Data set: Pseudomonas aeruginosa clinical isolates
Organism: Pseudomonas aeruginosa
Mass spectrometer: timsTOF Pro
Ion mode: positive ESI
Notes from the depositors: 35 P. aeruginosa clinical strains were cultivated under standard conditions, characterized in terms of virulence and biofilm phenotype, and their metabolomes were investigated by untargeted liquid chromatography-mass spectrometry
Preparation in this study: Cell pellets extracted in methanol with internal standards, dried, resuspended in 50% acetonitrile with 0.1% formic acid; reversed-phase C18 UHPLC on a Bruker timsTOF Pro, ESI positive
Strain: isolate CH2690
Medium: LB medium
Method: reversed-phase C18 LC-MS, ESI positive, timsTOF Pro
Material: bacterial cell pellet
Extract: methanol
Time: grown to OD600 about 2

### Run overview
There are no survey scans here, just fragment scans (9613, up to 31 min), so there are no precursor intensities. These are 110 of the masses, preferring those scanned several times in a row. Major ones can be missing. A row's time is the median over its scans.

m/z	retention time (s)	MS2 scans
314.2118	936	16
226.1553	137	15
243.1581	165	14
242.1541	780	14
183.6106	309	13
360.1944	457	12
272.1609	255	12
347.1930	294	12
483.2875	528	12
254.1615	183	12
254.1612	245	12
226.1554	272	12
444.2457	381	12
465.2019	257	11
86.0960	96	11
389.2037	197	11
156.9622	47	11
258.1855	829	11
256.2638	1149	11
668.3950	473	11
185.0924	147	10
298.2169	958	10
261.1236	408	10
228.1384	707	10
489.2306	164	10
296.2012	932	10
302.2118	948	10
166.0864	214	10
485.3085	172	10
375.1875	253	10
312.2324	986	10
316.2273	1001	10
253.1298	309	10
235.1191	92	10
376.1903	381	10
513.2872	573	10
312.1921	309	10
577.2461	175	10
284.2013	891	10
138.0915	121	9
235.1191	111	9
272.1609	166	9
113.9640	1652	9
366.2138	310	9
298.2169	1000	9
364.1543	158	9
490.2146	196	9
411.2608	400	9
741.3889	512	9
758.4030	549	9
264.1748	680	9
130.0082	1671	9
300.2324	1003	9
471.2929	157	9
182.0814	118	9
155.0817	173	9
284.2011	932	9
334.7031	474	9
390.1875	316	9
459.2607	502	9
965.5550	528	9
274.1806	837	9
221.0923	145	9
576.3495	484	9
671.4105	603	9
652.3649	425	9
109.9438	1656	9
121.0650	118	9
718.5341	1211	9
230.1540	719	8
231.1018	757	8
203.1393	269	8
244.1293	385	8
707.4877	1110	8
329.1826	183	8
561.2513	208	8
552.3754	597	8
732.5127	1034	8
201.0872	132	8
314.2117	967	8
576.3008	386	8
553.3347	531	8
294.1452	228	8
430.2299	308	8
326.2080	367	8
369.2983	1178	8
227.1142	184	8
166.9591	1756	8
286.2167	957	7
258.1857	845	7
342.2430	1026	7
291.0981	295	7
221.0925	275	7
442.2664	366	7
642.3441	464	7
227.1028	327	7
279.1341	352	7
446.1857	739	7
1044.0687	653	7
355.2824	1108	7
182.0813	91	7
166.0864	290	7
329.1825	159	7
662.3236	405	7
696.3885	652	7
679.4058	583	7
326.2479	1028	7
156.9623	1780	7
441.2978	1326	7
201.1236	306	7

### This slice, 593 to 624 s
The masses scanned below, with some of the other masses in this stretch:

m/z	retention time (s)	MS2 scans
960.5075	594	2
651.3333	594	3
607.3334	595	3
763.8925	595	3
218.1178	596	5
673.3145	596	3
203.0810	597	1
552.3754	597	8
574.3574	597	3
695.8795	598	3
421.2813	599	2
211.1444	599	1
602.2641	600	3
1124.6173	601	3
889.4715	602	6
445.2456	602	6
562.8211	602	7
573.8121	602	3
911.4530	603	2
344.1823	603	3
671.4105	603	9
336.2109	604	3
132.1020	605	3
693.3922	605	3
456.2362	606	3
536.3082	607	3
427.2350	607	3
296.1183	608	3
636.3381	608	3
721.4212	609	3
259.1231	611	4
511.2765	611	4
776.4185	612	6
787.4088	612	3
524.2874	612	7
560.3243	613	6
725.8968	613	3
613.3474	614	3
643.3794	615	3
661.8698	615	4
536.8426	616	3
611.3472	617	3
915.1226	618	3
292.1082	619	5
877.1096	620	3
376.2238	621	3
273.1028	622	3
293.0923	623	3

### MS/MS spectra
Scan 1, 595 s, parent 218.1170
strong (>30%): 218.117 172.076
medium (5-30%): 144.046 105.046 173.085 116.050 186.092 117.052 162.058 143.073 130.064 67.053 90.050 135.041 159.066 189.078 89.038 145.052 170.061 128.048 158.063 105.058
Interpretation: Composition C13H16NO2+; not identified further. A better scan would help confirm this.

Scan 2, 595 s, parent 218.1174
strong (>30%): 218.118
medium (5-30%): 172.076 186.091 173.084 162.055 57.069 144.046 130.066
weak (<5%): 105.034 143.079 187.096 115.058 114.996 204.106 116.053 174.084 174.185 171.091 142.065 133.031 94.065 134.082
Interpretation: Likely formula C13H15NO2 ([M+H]+, ion C13H16NO2+). (p = 0.82).
Candidates for C13H15NO2 [M+H]+, with the chance of each:
  Cn1c(CCCO)cc(=O)c2ccccc21 (in silico): 0.11
  something else: 0.89
Peaks:
  57.069 C4H9+ (loss of C9H7NO2)
  94.065 C6H8N+ (loss of C7H8O2)
  105.034 C7H5O+ (loss of C6H11NO)
  130.066 C9H8N+ (loss of C4H8O2)
  142.065 C10H8N+ (loss of C3H8O2)
  162.055 C9H8NO2+ (loss of C4H8)
  172.076 C11H10NO+ (loss of C2H6O)
  173.084 C11H11NO+•
  186.091 C12H12NO+ (loss of CH4O)
  218.118 precursor

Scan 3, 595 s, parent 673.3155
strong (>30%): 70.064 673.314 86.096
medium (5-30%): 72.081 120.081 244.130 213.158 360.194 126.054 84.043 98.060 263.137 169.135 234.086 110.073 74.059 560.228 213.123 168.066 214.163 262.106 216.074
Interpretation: Fragments with one fitting formula: 168.066 C8H10NO3+, 120.081 C8H10N+, 86.096 C5H12N+, 72.081 C4H10N+.

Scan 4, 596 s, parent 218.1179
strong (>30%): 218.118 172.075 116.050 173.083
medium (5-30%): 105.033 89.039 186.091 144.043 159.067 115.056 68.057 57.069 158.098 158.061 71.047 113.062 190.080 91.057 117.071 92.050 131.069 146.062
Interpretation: Likely formula C13H15NO2 ([M+H]+, ion C13H16NO2+). (p = 0.76).
Peaks:
  57.069 C4H9+ (loss of C9H7NO2)
  89.039 C7H5+ (loss of C6H11NO2)
  92.050 C6H6N+ (loss of C7H10O2)
  105.033 C7H5O+ (loss of C6H11NO)
  116.050 C8H6N+ (loss of C5H10O2)
  172.075 C11H10NO+ (loss of C2H6O)
  173.083 C11H11NO+•
  186.091 C12H12NO+ (loss of CH4O)
  218.118 precursor

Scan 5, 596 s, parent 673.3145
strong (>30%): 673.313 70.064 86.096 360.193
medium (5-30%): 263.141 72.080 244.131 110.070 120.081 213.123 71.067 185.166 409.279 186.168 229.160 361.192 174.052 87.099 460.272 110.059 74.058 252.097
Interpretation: Fragments with one fitting formula: 120.081 C8H10N+, 86.096 C5H12N+.

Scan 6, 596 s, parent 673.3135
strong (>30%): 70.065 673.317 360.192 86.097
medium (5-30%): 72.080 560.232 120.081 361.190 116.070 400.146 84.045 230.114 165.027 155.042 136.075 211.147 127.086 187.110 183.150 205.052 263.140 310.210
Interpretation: Fragments with one fitting formula: 120.081 C8H10N+, 116.070 C5H10NO2+, 86.097 C5H12N+, 72.080 C4H10N+, 70.065 C4H8N+.

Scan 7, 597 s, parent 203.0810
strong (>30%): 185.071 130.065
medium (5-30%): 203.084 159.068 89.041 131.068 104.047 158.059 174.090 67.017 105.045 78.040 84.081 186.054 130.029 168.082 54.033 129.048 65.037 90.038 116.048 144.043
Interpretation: Likely formula C11H10N2O2 ([M+H]+, ion C11H11N2O2+). (p = 0.87).
Candidates for C11H10N2O2 [M+H]+, with the chance of each:
  Vasicinone, O=c1c2ccccc2nc2n1CCC2O: 0.25
  something else: 0.75
Peaks:
  105.045 C6H5N2+ (loss of C5H6O2)
  130.065 C9H8N+ (loss of C2H3NO2)
  159.068 C10H9NO+•
  185.071 C11H9N2O+ (loss of H2O)
  186.054 C11H8NO2+ (loss of NH3)
  203.084 precursor

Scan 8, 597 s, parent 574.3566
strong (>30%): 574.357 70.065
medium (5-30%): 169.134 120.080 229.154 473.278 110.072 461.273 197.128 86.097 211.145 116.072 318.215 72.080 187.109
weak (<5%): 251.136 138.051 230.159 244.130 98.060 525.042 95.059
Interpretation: Likely formula C28H49N5O6 ([M+Na]+, ion C28H49N5NaO6+). Another ion of the same compound would help confirm this. (p = 0.81).
Peaks:
  70.065 C4H8N+
  72.080 C4H10N+
  86.097 C5H12N+
  95.059 C3H8N2Na+
  98.060 C5H8NO+
  110.072 C5H8N3+
  120.080 C8H10N+
  169.134 C9H17N2O+
  187.109 C11H16NaO+
  197.128 C10H17N2O2+
  211.145 C11H19N2O2+
  229.154 C11H21N2O3+
  244.130 C10H18N3O4+
  251.136 C8H19N4O5+
  461.273 C22H38N4NaO5+ (loss of C6H11NO)
  473.278 C25H37N4O5+
  574.357 precursor

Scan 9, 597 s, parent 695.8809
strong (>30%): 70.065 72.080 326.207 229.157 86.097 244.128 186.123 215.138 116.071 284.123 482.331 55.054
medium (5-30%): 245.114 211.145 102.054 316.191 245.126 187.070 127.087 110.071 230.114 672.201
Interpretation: Fragments with one fitting formula: 127.087 C6H11N2O+, 116.071 C5H10NO2+, 110.071 C5H8N3+, 86.097 C5H12N+, 72.080 C4H10N+, 70.065 C4H8N+, 55.054 C4H7+.

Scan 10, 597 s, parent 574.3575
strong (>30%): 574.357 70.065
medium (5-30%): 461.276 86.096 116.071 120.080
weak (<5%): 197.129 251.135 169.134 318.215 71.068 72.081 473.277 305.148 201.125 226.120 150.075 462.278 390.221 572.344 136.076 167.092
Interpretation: Likely formula C28H49N5O6 ([M+Na]+, ion C28H49N5NaO6+). Another ion of the same compound would help confirm this. (p = 0.88).
Peaks:
  70.065 C4H8N+
  72.081 C4H10N+
  86.096 C5H12N+
  116.071 C5H10NO2+
  120.080 C8H10N+
  136.076 C8H10NO+
  167.092 C6H15O5+
  169.134 C9H17N2O+
  201.125 C12H18NaO+
  226.120 C13H17NNaO+
  251.135 C8H19N4O5+
  305.148 C14H22N2NaO4+
  473.277 C25H37N4O5+
  574.357 precursor

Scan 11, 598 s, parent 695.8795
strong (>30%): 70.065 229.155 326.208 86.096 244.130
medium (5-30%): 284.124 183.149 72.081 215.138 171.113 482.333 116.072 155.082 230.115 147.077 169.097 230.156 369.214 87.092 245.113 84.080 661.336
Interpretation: Fragments with one fitting formula: 171.113 C8H15N2O2+, 155.082 C7H11N2O2+, 147.077 C5H11N2O3+, 87.092 C4H11N2+, 86.096 C5H12N+, 72.081 C4H10N+, 70.065 C4H8N+.

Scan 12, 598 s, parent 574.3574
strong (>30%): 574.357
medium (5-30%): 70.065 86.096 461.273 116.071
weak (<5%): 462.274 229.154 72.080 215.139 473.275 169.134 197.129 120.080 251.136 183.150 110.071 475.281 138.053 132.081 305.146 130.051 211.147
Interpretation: Likely formula C28H49N5O6 ([M+Na]+, ion C28H49N5NaO6+). Another ion of the same compound would help confirm this. (p = 0.74).
Peaks:
  70.065 C4H8N+
  72.080 C4H10N+
  86.096 C5H12N+
  110.071 C5H8N3+
  116.071 C5H10NO2+
  132.081 C9H10N+
  138.053 C5H9NNaO2+
  169.134 C9H17N2O+
  183.150 C10H19N2O+
  197.129 C10H17N2O2+
  215.139 C10H19N2O3+
  229.154 C11H21N2O3+
  251.136 C8H19N4O5+
  305.146 C11H21N4O6+
  461.273 C22H38N4NaO5+ (loss of C6H11NO)
  475.281 C26H39N2O6+
  574.357 precursor

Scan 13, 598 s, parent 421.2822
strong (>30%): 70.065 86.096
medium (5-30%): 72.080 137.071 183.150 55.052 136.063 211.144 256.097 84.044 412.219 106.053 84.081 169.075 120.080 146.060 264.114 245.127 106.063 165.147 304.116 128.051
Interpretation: Fragments with one fitting formula: 86.096 C5H12N+, 84.081 C5H10N+, 84.044 C4H6NO+, 70.065 C4H8N+.

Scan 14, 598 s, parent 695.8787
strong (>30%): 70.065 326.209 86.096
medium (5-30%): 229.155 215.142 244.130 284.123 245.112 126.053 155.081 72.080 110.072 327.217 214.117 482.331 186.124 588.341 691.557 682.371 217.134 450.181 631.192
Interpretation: Fragments with one fitting formula: 155.081 C7H11N2O2+, 70.065 C4H8N+.

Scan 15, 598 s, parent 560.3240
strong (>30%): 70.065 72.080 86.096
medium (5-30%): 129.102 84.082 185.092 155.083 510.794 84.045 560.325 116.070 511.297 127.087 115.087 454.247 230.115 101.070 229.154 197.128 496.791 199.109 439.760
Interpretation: Fragments with one fitting formula: 127.087 C6H11N2O+, 116.070 C5H10NO2+, 115.087 C5H11N2O+, 86.096 C5H12N+, 84.045 C4H6NO+, 72.080 C4H10N+, 70.065 C4H8N+.

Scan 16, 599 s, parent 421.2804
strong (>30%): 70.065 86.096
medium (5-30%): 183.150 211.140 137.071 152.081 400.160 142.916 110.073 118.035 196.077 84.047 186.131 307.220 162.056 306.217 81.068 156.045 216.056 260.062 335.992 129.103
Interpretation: Fragments with one fitting formula: 129.103 C6H13N2O+, 86.096 C5H12N+, 70.065 C4H8N+.

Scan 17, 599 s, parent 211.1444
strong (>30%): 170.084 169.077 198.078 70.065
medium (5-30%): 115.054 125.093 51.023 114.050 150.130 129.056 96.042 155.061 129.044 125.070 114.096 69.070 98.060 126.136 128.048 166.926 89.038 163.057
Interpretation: Ion formula probably C11H19N2O2+. Much of the strong signal is not assigned to this ion.

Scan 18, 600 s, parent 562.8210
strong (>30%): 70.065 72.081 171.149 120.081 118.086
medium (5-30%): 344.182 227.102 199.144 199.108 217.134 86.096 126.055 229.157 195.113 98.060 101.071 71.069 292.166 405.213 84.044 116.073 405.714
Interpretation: Fragments with one fitting formula: 171.149 C9H19N2O+, 120.081 C8H10N+, 118.086 C5H12NO2+, 101.071 C4H9N2O+, 98.060 C5H8NO+, 86.096 C5H12N+, 84.044 C4H6NO+, 72.081 C4H10N+, 70.065 C4H8N+.

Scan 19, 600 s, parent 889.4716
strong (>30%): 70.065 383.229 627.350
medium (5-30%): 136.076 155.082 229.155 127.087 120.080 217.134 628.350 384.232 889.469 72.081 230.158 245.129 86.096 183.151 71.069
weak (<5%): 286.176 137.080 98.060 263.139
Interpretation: Fragments with one fitting formula: 155.082 C7H11N2O2+, 136.076 C8H10NO+, 127.087 C6H11N2O+, 120.080 C8H10N+, 86.096 C5H12N+, 72.081 C4H10N+, 70.065 C4H8N+.

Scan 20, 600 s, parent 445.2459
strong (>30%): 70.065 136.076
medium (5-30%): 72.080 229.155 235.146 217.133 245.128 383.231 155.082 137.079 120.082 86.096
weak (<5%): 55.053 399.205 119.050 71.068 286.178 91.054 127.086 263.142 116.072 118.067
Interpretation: Fragments with one fitting formula: 155.082 C7H11N2O2+, 136.076 C8H10NO+, 120.082 C8H10N+, 72.080 C4H10N+, 70.065 C4H8N+.

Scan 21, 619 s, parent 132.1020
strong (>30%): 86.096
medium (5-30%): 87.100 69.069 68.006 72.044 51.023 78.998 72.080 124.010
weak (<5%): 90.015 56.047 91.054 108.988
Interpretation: [M+H]+ of C6H13NO2; a weak lead is Leucine, CC(C)CC(N)C(=O)O or something close to it. A better scan would help confirm this. (p = 0.52).
Peaks:
  51.023 C4H3+
  72.044 C3H6NO+ (loss of C3H8O)
  86.096 C5H12N+ (loss of CH2O2)

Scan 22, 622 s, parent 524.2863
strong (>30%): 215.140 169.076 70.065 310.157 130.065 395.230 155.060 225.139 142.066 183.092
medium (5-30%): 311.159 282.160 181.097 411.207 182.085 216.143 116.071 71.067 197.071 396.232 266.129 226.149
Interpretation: Fragments with one fitting formula: 142.066 C10H8N+, 130.065 C9H8N+, 116.071 C5H10NO2+, 70.065 C4H8N+.

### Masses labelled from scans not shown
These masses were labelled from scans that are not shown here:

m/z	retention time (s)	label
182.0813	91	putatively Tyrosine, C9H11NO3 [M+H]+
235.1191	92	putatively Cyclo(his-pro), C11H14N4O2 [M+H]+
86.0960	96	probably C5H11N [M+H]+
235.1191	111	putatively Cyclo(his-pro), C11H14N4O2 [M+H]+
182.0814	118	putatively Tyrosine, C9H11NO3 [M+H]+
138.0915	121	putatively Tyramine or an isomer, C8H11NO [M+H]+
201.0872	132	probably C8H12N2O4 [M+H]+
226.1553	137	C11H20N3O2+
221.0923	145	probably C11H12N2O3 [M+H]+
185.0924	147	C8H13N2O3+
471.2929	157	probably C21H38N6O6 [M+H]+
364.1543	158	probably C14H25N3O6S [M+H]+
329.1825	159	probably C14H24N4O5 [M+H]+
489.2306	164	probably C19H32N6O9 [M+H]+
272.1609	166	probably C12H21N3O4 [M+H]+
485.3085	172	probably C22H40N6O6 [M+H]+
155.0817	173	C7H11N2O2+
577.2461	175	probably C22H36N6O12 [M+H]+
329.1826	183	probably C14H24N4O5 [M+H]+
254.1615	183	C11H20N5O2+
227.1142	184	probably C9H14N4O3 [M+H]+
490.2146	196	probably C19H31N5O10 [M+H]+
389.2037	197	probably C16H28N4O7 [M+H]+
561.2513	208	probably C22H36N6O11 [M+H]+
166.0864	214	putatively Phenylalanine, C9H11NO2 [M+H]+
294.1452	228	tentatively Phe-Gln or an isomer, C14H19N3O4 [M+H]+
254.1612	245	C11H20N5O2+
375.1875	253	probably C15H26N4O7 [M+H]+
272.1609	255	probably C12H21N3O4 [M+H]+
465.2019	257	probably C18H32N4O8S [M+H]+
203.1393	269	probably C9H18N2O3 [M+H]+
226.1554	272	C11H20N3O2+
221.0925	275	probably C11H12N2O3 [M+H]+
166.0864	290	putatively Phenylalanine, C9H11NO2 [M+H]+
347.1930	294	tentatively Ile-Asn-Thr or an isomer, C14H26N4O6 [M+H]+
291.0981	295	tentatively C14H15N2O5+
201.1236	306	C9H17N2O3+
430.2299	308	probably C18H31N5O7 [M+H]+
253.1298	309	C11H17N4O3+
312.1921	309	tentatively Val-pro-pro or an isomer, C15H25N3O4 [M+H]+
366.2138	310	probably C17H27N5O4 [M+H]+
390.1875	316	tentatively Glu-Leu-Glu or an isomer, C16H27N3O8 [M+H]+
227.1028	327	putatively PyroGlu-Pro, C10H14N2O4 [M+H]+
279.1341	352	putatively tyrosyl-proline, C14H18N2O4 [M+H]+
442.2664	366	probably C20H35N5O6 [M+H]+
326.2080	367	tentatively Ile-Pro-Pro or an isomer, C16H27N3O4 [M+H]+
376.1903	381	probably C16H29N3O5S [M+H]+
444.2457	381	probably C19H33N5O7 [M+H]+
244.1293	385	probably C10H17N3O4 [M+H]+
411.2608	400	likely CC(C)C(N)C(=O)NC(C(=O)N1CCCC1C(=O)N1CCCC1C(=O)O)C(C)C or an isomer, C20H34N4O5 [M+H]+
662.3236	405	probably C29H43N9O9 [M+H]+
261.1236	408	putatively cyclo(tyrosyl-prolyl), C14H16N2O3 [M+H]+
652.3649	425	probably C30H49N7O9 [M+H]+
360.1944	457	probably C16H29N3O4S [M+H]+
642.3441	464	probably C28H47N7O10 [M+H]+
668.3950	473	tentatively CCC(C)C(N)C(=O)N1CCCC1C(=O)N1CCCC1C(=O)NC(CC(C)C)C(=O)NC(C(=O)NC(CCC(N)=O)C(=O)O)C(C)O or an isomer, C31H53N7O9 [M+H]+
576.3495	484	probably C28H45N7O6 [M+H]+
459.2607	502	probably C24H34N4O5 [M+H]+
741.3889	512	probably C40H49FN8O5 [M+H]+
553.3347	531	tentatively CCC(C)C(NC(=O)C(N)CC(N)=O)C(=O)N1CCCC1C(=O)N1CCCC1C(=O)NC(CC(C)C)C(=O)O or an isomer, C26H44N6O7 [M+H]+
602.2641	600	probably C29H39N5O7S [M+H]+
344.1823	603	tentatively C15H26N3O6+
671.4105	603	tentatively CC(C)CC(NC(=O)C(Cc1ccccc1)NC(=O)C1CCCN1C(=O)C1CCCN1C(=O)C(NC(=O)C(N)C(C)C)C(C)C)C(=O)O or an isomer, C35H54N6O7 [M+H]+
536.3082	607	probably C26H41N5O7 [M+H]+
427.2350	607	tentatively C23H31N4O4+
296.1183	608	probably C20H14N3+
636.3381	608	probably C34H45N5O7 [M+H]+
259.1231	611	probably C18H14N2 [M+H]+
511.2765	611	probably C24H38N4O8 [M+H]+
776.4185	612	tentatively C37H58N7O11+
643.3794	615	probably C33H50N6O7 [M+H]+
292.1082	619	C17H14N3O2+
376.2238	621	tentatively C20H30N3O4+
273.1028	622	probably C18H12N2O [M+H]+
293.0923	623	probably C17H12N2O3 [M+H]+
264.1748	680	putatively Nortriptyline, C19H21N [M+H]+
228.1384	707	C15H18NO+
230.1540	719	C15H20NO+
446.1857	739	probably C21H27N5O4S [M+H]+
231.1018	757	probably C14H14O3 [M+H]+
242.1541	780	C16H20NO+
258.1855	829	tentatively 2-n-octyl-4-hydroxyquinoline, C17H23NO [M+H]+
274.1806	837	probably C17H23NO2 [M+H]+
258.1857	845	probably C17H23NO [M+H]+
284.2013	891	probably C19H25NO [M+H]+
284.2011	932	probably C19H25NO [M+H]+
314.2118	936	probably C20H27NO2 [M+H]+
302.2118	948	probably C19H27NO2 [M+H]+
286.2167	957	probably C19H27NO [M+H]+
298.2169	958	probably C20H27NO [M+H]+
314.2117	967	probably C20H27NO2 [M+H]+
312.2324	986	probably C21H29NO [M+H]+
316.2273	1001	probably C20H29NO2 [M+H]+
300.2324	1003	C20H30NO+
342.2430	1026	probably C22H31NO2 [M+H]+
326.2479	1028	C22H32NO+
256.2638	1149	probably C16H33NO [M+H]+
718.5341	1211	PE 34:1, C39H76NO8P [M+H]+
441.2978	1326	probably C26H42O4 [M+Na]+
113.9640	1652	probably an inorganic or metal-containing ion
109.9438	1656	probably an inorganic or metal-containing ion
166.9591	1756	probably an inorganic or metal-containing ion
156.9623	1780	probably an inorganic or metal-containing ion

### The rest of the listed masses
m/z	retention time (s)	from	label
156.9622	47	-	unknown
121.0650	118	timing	probably [M+H-NH3]+ of the molecule that gives 138.0915 (putatively Tyramine or an isomer)
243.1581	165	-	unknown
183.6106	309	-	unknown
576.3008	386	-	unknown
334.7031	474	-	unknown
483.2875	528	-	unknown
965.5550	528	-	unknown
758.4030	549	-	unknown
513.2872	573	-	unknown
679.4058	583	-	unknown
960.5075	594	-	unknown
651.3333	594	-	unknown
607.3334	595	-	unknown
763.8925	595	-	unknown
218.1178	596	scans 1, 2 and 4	probably C13H15NO2 [M+H]+
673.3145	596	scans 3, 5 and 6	unknown
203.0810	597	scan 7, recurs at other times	probably C11H10N2O2 [M+H]+ (perhaps background, or a peak's tail)
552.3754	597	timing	probably [M+H]+ of the molecule that gives 574.3574 (C28H49N5O6)
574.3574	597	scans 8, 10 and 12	probably C28H49N5O6 [M+Na]+
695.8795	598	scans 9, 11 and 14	unknown
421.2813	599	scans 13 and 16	unknown
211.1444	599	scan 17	tentatively C11H19N2O2+ (the spectrum may be mixed)
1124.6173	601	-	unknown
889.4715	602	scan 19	unknown
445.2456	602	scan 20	unknown
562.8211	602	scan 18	unknown
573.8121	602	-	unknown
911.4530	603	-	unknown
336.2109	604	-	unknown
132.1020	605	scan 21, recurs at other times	tentatively Leucine or an isomer, C6H13NO2 [M+H]+ (perhaps background, or a peak's tail)
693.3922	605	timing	probably [M+Na]+ of the molecule that gives 671.4105 (C35H54N6O7)
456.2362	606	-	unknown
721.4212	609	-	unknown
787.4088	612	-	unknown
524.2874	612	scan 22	unknown
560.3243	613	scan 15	unknown
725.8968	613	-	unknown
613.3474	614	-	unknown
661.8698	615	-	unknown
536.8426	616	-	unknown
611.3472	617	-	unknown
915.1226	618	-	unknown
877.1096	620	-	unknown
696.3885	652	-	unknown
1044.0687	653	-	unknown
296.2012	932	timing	probably [M+H-H2O]+ of the molecule that gives 314.2118 (C20H27NO2)
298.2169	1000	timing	probably [M+H-H2O]+ of the molecule that gives 316.2273 (C20H29NO2)
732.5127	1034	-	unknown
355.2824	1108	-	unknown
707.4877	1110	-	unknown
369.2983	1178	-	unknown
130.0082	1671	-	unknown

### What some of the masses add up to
- At 121 s, 2 masses probably come from one molecule, putatively Tyramine or an isomer (C8H11NO): 138.0915 [M+H]+ and 121.0650 [M+H-NH3]+.
- At 597 s, 2 masses probably come from one molecule, C28H49N5O6: 574.3574 [M+Na]+ and 552.3754 [M+H]+.
- At 603 s, 2 masses probably come from one molecule, tentatively CC(C)CC(NC(=O)C(Cc1ccccc1)NC(=O)C1CCCN1C(=O)C1CCCN1C(=O)C(NC(=O)C(N)C(C)C)C(C)C)C(=O)O or an isomer (C35H54N6O7): 671.4105 [M+H]+ and 693.3922 [M+Na]+.
- At 936 s, 2 masses probably come from one molecule, C20H27NO2: 314.2118 [M+H]+ and 296.2012 [M+H-H2O]+.
- At 1001 s, 2 masses probably come from one molecule, C20H29NO2: 316.2273 [M+H]+ and 298.2169 [M+H-H2O]+.